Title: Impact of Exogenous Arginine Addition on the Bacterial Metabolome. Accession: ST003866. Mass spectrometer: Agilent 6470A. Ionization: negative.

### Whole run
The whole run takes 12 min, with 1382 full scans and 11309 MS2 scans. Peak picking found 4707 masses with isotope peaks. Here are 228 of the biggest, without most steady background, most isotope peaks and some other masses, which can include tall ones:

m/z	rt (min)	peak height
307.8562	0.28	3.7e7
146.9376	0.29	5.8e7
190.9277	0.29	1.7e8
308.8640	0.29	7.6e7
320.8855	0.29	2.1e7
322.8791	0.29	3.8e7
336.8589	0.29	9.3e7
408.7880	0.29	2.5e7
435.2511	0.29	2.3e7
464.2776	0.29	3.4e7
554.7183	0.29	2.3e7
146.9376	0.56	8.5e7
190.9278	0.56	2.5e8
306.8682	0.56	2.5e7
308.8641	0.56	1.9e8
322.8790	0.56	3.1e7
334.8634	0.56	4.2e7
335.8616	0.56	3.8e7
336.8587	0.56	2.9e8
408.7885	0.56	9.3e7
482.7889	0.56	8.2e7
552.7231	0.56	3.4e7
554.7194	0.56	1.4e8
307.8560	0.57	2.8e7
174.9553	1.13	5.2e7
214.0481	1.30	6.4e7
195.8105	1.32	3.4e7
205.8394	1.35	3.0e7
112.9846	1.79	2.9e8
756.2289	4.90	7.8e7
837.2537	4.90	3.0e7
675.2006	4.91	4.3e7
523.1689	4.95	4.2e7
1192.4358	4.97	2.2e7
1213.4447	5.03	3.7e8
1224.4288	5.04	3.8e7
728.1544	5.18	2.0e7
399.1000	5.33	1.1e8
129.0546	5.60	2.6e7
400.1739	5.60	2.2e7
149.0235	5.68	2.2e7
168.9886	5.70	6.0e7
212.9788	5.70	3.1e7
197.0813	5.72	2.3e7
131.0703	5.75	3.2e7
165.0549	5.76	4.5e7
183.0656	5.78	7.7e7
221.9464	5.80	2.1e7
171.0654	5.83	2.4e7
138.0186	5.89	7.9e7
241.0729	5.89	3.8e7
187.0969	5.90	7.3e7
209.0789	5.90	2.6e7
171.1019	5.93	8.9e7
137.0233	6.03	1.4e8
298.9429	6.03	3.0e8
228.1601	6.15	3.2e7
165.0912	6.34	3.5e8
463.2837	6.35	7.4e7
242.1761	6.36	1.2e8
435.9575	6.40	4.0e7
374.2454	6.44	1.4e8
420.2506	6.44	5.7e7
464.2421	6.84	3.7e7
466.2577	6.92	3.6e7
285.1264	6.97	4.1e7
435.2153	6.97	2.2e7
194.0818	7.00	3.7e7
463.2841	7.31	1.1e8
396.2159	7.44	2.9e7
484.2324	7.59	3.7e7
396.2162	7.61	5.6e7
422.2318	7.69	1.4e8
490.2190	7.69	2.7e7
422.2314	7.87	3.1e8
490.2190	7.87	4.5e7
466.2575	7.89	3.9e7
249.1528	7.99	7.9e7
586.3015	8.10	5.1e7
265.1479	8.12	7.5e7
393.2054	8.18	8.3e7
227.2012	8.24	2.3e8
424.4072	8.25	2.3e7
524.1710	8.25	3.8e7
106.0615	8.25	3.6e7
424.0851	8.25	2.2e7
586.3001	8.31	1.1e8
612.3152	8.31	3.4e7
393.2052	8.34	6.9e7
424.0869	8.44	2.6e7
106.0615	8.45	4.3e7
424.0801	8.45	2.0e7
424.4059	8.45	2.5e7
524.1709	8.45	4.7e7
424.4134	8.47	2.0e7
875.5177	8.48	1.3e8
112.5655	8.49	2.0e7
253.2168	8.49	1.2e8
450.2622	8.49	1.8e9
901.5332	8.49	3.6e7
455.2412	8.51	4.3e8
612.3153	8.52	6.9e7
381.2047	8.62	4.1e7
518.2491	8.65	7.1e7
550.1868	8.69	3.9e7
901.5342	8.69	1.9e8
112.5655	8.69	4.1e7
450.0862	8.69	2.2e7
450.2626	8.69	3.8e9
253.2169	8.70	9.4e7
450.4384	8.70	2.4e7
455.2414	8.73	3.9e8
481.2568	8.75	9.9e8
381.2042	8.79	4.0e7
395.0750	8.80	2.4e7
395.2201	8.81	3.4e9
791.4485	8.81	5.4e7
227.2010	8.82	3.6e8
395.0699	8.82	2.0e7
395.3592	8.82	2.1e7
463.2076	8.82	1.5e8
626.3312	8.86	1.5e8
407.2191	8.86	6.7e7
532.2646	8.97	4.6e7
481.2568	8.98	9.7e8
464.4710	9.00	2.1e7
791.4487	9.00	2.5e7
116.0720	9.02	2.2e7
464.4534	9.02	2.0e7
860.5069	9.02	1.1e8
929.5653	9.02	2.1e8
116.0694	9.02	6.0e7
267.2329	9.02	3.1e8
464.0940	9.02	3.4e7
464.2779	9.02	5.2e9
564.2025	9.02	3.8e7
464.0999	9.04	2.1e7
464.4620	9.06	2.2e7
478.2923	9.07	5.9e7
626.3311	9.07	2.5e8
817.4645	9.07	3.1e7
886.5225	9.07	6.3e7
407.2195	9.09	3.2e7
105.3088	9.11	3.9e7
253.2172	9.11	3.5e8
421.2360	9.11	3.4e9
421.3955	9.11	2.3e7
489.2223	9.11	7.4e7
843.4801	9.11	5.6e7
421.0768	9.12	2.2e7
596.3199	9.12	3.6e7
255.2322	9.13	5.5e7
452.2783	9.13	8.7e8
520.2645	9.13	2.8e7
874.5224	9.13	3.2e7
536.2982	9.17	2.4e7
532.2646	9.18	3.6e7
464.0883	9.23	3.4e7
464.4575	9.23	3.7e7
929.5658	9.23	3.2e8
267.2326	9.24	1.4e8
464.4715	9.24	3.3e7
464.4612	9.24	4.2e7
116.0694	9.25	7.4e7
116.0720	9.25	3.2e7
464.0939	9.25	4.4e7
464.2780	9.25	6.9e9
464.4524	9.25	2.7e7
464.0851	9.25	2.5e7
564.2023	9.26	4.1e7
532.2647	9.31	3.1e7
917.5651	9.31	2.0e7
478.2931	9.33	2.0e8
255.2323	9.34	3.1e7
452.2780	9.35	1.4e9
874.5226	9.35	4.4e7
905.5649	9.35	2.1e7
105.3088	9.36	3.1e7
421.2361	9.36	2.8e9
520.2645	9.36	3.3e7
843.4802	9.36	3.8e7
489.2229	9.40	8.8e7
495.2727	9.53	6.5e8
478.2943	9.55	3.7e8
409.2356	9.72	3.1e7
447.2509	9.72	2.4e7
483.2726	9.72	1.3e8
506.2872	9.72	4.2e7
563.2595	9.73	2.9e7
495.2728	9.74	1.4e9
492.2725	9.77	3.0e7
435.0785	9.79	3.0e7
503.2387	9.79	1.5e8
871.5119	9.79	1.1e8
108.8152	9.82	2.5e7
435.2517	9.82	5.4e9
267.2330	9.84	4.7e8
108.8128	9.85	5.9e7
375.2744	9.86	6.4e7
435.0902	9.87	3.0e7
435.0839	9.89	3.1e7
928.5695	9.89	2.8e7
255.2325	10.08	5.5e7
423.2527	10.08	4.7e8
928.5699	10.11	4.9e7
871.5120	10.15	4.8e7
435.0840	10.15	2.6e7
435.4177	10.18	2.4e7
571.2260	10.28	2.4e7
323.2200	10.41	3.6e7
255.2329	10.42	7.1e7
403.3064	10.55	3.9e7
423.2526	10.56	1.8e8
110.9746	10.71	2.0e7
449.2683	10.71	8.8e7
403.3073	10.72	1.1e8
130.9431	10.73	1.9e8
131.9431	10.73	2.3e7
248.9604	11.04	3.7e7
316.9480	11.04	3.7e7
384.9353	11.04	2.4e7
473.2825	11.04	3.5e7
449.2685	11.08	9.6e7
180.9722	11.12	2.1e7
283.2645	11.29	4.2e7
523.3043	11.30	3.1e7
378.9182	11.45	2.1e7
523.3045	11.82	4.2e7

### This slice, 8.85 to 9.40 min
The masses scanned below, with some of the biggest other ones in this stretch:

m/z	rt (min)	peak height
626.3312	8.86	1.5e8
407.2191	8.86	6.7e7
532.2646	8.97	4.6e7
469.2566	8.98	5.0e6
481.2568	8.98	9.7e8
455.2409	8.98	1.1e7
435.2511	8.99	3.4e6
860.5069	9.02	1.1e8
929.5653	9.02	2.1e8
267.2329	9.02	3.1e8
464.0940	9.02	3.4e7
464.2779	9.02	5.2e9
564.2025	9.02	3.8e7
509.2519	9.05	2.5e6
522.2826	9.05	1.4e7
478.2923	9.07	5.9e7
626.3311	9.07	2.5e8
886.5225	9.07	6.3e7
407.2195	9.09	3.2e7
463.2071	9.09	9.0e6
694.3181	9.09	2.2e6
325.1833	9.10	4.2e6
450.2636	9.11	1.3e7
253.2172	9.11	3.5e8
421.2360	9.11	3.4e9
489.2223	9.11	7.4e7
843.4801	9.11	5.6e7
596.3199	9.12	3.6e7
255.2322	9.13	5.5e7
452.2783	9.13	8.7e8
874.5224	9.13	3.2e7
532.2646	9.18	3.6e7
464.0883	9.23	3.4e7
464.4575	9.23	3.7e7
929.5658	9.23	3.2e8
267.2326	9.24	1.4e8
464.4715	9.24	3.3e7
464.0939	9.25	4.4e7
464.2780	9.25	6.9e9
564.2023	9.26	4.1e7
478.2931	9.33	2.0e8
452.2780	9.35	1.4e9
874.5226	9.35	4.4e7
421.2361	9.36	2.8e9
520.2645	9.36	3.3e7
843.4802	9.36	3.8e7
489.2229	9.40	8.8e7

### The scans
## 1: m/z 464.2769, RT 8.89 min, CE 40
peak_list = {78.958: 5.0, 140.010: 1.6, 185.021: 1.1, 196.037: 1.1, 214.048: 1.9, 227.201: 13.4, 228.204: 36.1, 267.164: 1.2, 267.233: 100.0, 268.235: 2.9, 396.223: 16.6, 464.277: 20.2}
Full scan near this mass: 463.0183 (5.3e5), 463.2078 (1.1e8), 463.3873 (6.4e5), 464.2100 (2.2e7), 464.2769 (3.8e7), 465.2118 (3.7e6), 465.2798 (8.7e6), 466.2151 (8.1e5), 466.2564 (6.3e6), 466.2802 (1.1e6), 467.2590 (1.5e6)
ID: Level 3: LPE 17:1 | C22H44NO7P | [M-H]-.
Peak assignments: 464.277 = C22H43NO7P- (precursor) | 267.233 = C17H31O2- | 227.201 = C14H27O2- | 78.958 = O3P-

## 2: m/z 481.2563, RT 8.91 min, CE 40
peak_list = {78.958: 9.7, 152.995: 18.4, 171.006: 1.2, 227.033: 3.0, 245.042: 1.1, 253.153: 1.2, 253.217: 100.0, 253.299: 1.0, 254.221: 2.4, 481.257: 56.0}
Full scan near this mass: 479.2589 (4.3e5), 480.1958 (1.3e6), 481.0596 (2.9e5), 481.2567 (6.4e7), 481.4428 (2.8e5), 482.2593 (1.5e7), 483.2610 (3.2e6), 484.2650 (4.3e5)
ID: lysophosphatidylglycerol; LPG 16:1; C22H43O9P; [M-H]-.
Peak assignments: 481.257 = C22H42O9P- (precursor) | 253.217 = C16H29O2- | 152.995 = C3H6O5P- | 78.958 = O3P-

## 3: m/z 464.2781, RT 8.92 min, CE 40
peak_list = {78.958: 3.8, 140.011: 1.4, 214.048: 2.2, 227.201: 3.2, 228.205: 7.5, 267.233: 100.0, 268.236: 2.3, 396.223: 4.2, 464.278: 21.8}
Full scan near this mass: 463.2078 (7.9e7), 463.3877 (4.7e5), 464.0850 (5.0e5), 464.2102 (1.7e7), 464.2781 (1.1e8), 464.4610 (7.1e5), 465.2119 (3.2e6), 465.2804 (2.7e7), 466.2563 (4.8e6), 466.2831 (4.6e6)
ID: Level 3: LPE 17:1 | C22H44NO7P | [M-H]-. Double-bond position and branching are not determined.
Peak assignments: 464.278 = C22H43NO7P- (precursor) | 267.233 = C17H31O2-

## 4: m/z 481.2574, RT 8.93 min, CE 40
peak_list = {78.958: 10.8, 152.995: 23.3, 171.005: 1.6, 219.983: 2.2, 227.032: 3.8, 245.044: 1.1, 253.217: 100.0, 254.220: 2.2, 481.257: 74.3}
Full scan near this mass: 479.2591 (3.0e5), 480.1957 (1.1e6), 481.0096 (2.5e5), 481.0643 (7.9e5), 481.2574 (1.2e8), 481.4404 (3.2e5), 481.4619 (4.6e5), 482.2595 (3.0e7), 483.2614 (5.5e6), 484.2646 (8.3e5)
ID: Fragments are those of a lysophosphatidylglycerol. Mass fits LPG 16:1, C22H43O9P, as [M-H]-.
Peak assignments: 481.257 = C22H42O9P- (precursor) | 253.217 = C16H29O2- | 152.995 = C3H6O5P- | 78.958 = O3P-

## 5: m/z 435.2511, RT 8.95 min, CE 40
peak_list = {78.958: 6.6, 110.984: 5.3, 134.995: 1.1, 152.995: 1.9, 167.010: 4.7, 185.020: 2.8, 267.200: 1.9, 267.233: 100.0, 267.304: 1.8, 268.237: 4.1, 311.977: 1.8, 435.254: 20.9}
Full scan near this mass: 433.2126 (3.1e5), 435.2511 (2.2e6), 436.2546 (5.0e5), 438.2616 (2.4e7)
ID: [M-H]- of LPA 18:1, C21H41O7P.
Peak assignments: 435.254 = C21H40O7P- (precursor) | 267.233 = C17H31O2- | 167.010 = C4H8O5P- | 110.984 = CH4O4P- | 78.958 = O3P-

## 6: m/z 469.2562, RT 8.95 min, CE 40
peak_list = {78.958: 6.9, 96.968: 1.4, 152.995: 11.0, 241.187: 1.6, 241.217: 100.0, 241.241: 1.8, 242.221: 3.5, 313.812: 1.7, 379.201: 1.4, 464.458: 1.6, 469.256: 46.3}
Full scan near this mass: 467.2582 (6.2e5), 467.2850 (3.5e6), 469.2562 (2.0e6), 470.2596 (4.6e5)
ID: Likely the lipid LPG 15:0 (C21H43O9P, [M-H]-).
Peak assignments: 469.256 = C21H42O9P- (precursor) | 241.217 = C15H29O2- | 152.995 = C3H6O5P- | 78.958 = O3P-

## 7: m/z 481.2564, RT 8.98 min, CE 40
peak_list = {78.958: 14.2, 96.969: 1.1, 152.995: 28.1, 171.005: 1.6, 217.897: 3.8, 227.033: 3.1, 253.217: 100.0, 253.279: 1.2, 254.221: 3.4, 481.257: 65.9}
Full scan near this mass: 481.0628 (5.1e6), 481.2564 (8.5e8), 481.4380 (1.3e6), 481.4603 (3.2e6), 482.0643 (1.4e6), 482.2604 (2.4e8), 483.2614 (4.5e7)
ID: lysophosphatidylglycerol; LPG 16:1; C22H43O9P; [M-H]-.
Peak assignments: 481.257 = C22H42O9P- (precursor) | 253.217 = C16H29O2- | 152.995 = C3H6O5P- | 78.958 = O3P-

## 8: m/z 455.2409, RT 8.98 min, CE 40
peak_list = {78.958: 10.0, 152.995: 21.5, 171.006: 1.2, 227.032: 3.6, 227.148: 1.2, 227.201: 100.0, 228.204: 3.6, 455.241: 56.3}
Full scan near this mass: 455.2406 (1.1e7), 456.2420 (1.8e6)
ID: lysophosphatidylglycerol; LPG 14:0; C20H41O9P; [M-H]-.
Peak assignments: 455.241 = C20H40O9P- (precursor) | 227.201 = C14H27O2- | 152.995 = C3H6O5P- | 78.958 = O3P-

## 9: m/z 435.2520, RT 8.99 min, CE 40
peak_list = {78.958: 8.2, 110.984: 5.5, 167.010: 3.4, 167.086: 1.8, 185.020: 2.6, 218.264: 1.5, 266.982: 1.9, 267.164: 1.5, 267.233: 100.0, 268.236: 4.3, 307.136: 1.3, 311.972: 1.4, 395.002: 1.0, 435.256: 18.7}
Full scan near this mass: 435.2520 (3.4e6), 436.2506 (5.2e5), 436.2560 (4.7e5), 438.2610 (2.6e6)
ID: [M-H]- of LPA 18:1, C21H41O7P.
Peak assignments: 267.233 = C17H31O2- | 110.984 = CH4O4P- | 78.958 = O3P-

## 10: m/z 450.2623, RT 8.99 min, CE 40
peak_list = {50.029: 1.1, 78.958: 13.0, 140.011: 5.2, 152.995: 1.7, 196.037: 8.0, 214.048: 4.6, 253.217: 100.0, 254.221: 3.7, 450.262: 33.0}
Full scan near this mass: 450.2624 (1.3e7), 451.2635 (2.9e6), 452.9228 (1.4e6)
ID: [M-H]- of LPE 16:1, C21H42NO7P (rule-based lipid annotation).
Peak assignments: 450.262 = C21H41NO7P- (precursor) | 253.217 = C16H29O2- | 214.048 = C5H13NO6P- | 196.037 = C5H11NO5P- | 140.011 = C2H7NO4P- | 78.958 = O3P-

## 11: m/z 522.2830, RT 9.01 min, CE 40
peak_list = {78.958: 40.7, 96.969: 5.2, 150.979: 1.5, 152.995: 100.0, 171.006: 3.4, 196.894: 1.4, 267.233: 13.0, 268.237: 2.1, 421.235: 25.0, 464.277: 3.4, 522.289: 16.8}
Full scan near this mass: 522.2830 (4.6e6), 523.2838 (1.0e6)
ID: The ion is C24H45NO9P-. Likely class: Glycerophospholipids.
Peak assignments: 421.235 = C20H38O7P- | 267.233 = C17H31O2- | 152.995 = C3H6O5P- | 96.969 = H2O4P- | 78.958 = O3P-

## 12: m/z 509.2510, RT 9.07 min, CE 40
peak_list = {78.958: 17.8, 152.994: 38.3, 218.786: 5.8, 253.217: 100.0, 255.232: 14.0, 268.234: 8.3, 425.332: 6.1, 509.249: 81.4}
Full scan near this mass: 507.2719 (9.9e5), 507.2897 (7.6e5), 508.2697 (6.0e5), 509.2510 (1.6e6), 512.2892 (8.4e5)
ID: Ion C23H42O10P-, likely [M-H]- of C23H43O10P; structure open. Likely class: Glycerophospholipids.
Peak assignments: 509.249 = C23H42O10P- (precursor) | 255.232 = C16H31O2- | 253.217 = C16H29O2- | 152.994 = C3H6O5P- | 78.958 = O3P-

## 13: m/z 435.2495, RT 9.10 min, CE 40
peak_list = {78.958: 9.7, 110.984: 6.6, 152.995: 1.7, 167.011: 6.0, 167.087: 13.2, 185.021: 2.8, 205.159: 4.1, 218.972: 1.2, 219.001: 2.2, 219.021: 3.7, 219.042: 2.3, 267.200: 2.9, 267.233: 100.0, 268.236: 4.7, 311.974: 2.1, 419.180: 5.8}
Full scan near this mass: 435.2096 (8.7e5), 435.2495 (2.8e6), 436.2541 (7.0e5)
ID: [M-H]- of LPA 18:1, C21H41O7P.
Peak assignments: 267.233 = C17H31O2- | 205.159 = C14H21O- | 167.087 = C13H11- | 167.011 = C4H8O5P- | 110.984 = CH4O4P- | 78.958 = O3P-

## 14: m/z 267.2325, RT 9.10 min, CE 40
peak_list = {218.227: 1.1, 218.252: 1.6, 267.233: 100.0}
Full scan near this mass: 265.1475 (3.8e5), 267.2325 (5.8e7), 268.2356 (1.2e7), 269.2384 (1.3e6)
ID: Appears at about the same time as scan 3, whose fragments include this mass, so it may be a piece formed before the scan. From this scan alone: The ion is C17H31O2-. May be an in-source fragment.

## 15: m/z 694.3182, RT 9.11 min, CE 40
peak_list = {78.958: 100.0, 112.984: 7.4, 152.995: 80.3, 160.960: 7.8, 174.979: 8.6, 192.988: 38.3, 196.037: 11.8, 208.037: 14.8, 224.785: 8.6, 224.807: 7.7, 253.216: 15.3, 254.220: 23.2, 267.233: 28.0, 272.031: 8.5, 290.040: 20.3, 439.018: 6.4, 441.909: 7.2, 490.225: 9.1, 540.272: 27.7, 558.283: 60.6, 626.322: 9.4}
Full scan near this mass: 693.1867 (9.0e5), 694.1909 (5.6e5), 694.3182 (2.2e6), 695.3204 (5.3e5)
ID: Ion C29H54NNaO14P-, likely [M-H+HCOONa]- of C28H54NO12P; structure open. Another ion of the same compound would help confirm this.
Peak assignments: 267.233 = C17H31O2- | 253.216 = C16H29O2- | 192.988 = C3H7NaO6P- | 174.979 = C5H4O5P- | 112.984 = C2H2NaO4- | 78.958 = O3P-

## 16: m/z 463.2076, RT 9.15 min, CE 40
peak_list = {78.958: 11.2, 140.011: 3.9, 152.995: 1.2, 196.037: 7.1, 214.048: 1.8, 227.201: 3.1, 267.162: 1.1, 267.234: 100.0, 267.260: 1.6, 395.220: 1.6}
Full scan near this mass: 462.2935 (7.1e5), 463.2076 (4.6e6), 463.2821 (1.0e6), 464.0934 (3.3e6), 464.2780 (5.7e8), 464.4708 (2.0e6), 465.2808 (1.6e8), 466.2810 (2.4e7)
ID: Ion formula probably C19H37NaO9P-. Another ion of the same compound would help confirm this.

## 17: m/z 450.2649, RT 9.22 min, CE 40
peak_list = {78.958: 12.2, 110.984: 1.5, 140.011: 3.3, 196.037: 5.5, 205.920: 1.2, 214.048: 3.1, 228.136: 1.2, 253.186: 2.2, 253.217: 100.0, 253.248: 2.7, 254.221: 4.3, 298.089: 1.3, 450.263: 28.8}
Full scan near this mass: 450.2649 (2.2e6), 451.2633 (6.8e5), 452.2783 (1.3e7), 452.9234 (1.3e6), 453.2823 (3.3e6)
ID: Tentatively the lipid LPE 16:1 (C21H42NO7P, [M-H]-).
Peak assignments: 450.263 = C21H41NO7P- (precursor) | 253.217 = C16H29O2- | 196.037 = C5H11NO5P- | 78.958 = O3P-

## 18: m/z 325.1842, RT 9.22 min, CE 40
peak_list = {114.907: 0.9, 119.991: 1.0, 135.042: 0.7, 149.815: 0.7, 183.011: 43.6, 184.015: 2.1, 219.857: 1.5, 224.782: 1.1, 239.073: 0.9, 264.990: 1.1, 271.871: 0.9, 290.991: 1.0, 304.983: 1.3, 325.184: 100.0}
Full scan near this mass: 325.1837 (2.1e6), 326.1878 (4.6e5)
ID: Ion C18H29O3S-, likely [M-H]- of C18H30O3S; structure open. Likely class: Benzene and substituted derivatives. A better scan would help confirm this.
Peak assignments: 325.184 = C18H29O3S- (precursor) | 183.011 = C8H7O3S-
Candidates for C18H30O3S [M-H]-, with the chance of each: 4-dodecan-2-ylbenzenesulfonic acid, CCCCCCCCCCC(C)c1ccc(S(=O)(=O)O)cc1: 0.22 | 4-dodecan-3-ylbenzenesulfonic acid, CCCCCCCCCC(CC)c1ccc(S(=O)(=O)O)cc1: 0.21 | Dodecylbenzenesulfonic acid, CCCCCCCCCCCCc1ccc(S(=O)(=O)O)cc1: 0.04 | not listed: 0.53

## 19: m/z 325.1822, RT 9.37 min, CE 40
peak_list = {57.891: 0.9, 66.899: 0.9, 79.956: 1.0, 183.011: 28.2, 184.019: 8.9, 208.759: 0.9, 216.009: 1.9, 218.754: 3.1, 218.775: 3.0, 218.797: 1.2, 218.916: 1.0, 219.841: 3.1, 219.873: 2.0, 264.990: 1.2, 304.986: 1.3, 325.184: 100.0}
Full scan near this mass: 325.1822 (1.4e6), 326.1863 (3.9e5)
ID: Ion C18H29O3S-, likely [M-H]- of C18H30O3S; structure open. Likely class: Benzene and substituted derivatives.
Peak assignments: 325.184 = C18H29O3S- (precursor) | 184.019 = C8H8O3S-• | 183.011 = C8H7O3S-
Candidates for C18H30O3S [M-H]-, with the chance of each: 4-dodecan-3-ylbenzenesulfonic acid, CCCCCCCCCC(CC)c1ccc(S(=O)(=O)O)cc1: 0.10 | 4-dodecan-2-ylbenzenesulfonic acid, CCCCCCCCCCC(C)c1ccc(S(=O)(=O)O)cc1: 0.08 | 4-dodecan-5-ylbenzenesulfonic acid, CCCCCCCC(CCCC)c1ccc(S(=O)(=O)O)cc1: 0.04 | 4-dodecan-4-ylbenzenesulfonic acid, CCCCCCCCC(CCC)c1ccc(S(=O)(=O)O)cc1: 0.04 | 4-dodecan-6-ylbenzenesulfonic acid, CCCCCCC(CCCCC)c1ccc(S(=O)(=O)O)cc1: 0.03 | not listed: 0.71

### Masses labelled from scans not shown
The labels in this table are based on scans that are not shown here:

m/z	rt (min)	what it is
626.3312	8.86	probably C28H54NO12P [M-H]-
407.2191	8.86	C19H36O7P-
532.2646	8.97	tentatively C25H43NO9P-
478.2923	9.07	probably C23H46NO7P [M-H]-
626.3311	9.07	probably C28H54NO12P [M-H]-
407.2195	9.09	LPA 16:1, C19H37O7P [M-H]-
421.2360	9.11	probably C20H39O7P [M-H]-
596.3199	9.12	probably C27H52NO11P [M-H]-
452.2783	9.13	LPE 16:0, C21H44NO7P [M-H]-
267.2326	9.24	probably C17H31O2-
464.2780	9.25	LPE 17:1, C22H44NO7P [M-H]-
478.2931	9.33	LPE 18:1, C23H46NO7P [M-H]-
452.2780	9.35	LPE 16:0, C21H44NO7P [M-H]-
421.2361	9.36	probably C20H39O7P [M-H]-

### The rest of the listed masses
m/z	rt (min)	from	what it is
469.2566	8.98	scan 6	likely LPG 15:0, C21H43O9P [M-H]-
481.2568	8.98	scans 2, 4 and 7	LPG 16:1, C22H43O9P [M-H]-
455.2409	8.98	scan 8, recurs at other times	LPG 14:0, C20H41O9P [M-H]- (perhaps background, or a peak's tail)
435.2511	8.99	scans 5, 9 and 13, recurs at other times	LPA 18:1, C21H41O7P [M-H]- (perhaps background, or a peak's tail)
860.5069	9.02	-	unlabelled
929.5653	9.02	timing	probably [2M-H]- of the molecule that gives 464.2779 (LPE 17:1)
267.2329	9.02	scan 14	probably C17H31O2-
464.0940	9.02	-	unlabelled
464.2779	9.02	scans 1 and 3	LPE 17:1, C22H44NO7P [M-H]-
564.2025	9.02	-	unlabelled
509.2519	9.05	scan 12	probably C23H43O10P [M-H]-
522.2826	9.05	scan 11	C24H45NO9P-
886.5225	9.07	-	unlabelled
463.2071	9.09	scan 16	tentatively C19H37NaO9P-
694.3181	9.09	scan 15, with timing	probably [M-H+HCOONa]- of the molecule that gives 626.3311 (C28H54NO12P)
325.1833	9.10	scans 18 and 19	probably C18H30O3S [M-H]-
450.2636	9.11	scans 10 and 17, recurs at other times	LPE 16:1, C21H42NO7P [M-H]- (perhaps background, or a peak's tail)
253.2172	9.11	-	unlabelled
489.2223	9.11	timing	probably [M-H+CH3COONa]- of the molecule that gives 407.2195 (LPA 16:1)
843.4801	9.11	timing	probably [2M-H]- of the molecule that gives 421.2360 (C20H39O7P)
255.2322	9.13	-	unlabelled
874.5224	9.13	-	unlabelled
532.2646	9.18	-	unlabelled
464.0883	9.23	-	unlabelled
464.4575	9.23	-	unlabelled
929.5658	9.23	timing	probably [2M-H]- of the molecule that gives 464.2780 (LPE 17:1)
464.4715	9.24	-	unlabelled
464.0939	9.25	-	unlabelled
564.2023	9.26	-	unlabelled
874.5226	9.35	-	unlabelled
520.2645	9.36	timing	probably [M-H+HCOONa]- of the molecule that gives 452.2780 (LPE 16:0)
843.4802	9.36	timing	probably [2M-H]- of the molecule that gives 421.2361 (C20H39O7P)
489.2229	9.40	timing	probably [M-H+HCOONa]- of the molecule that gives 421.2361 (C20H39O7P)

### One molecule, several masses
- At 9.02 min, 2 masses probably come from one molecule, LPE 17:1 (C22H44NO7P): 464.2779 [M-H]- and 929.5653 [2M-H]-.
- At 9.07 min, 2 masses probably come from one molecule, C28H54NO12P: 626.3311 [M-H]- and 694.3181 [M-H+HCOONa]-.
- At 9.09 min, 2 masses probably come from one molecule, LPA 16:1 (C19H37O7P): 407.2195 [M-H]- and 489.2223 [M-H+CH3COONa]-.
- At 9.11 min, 2 masses probably come from one molecule, C20H39O7P: 421.2360 [M-H]- and 843.4801 [2M-H]-.
- At 9.25 min, 2 masses probably come from one molecule, LPE 17:1 (C22H44NO7P): 464.2780 [M-H]- and 929.5658 [2M-H]-.
- At 9.35 min, 2 masses probably come from one molecule, LPE 16:0 (C21H44NO7P): 452.2780 [M-H]- and 520.2645 [M-H+HCOONa]-.
- At 9.36 min, 3 masses probably come from one molecule, C20H39O7P: 421.2361 [M-H]-, 489.2229 [M-H+HCOONa]- and 843.4802 [2M-H]-.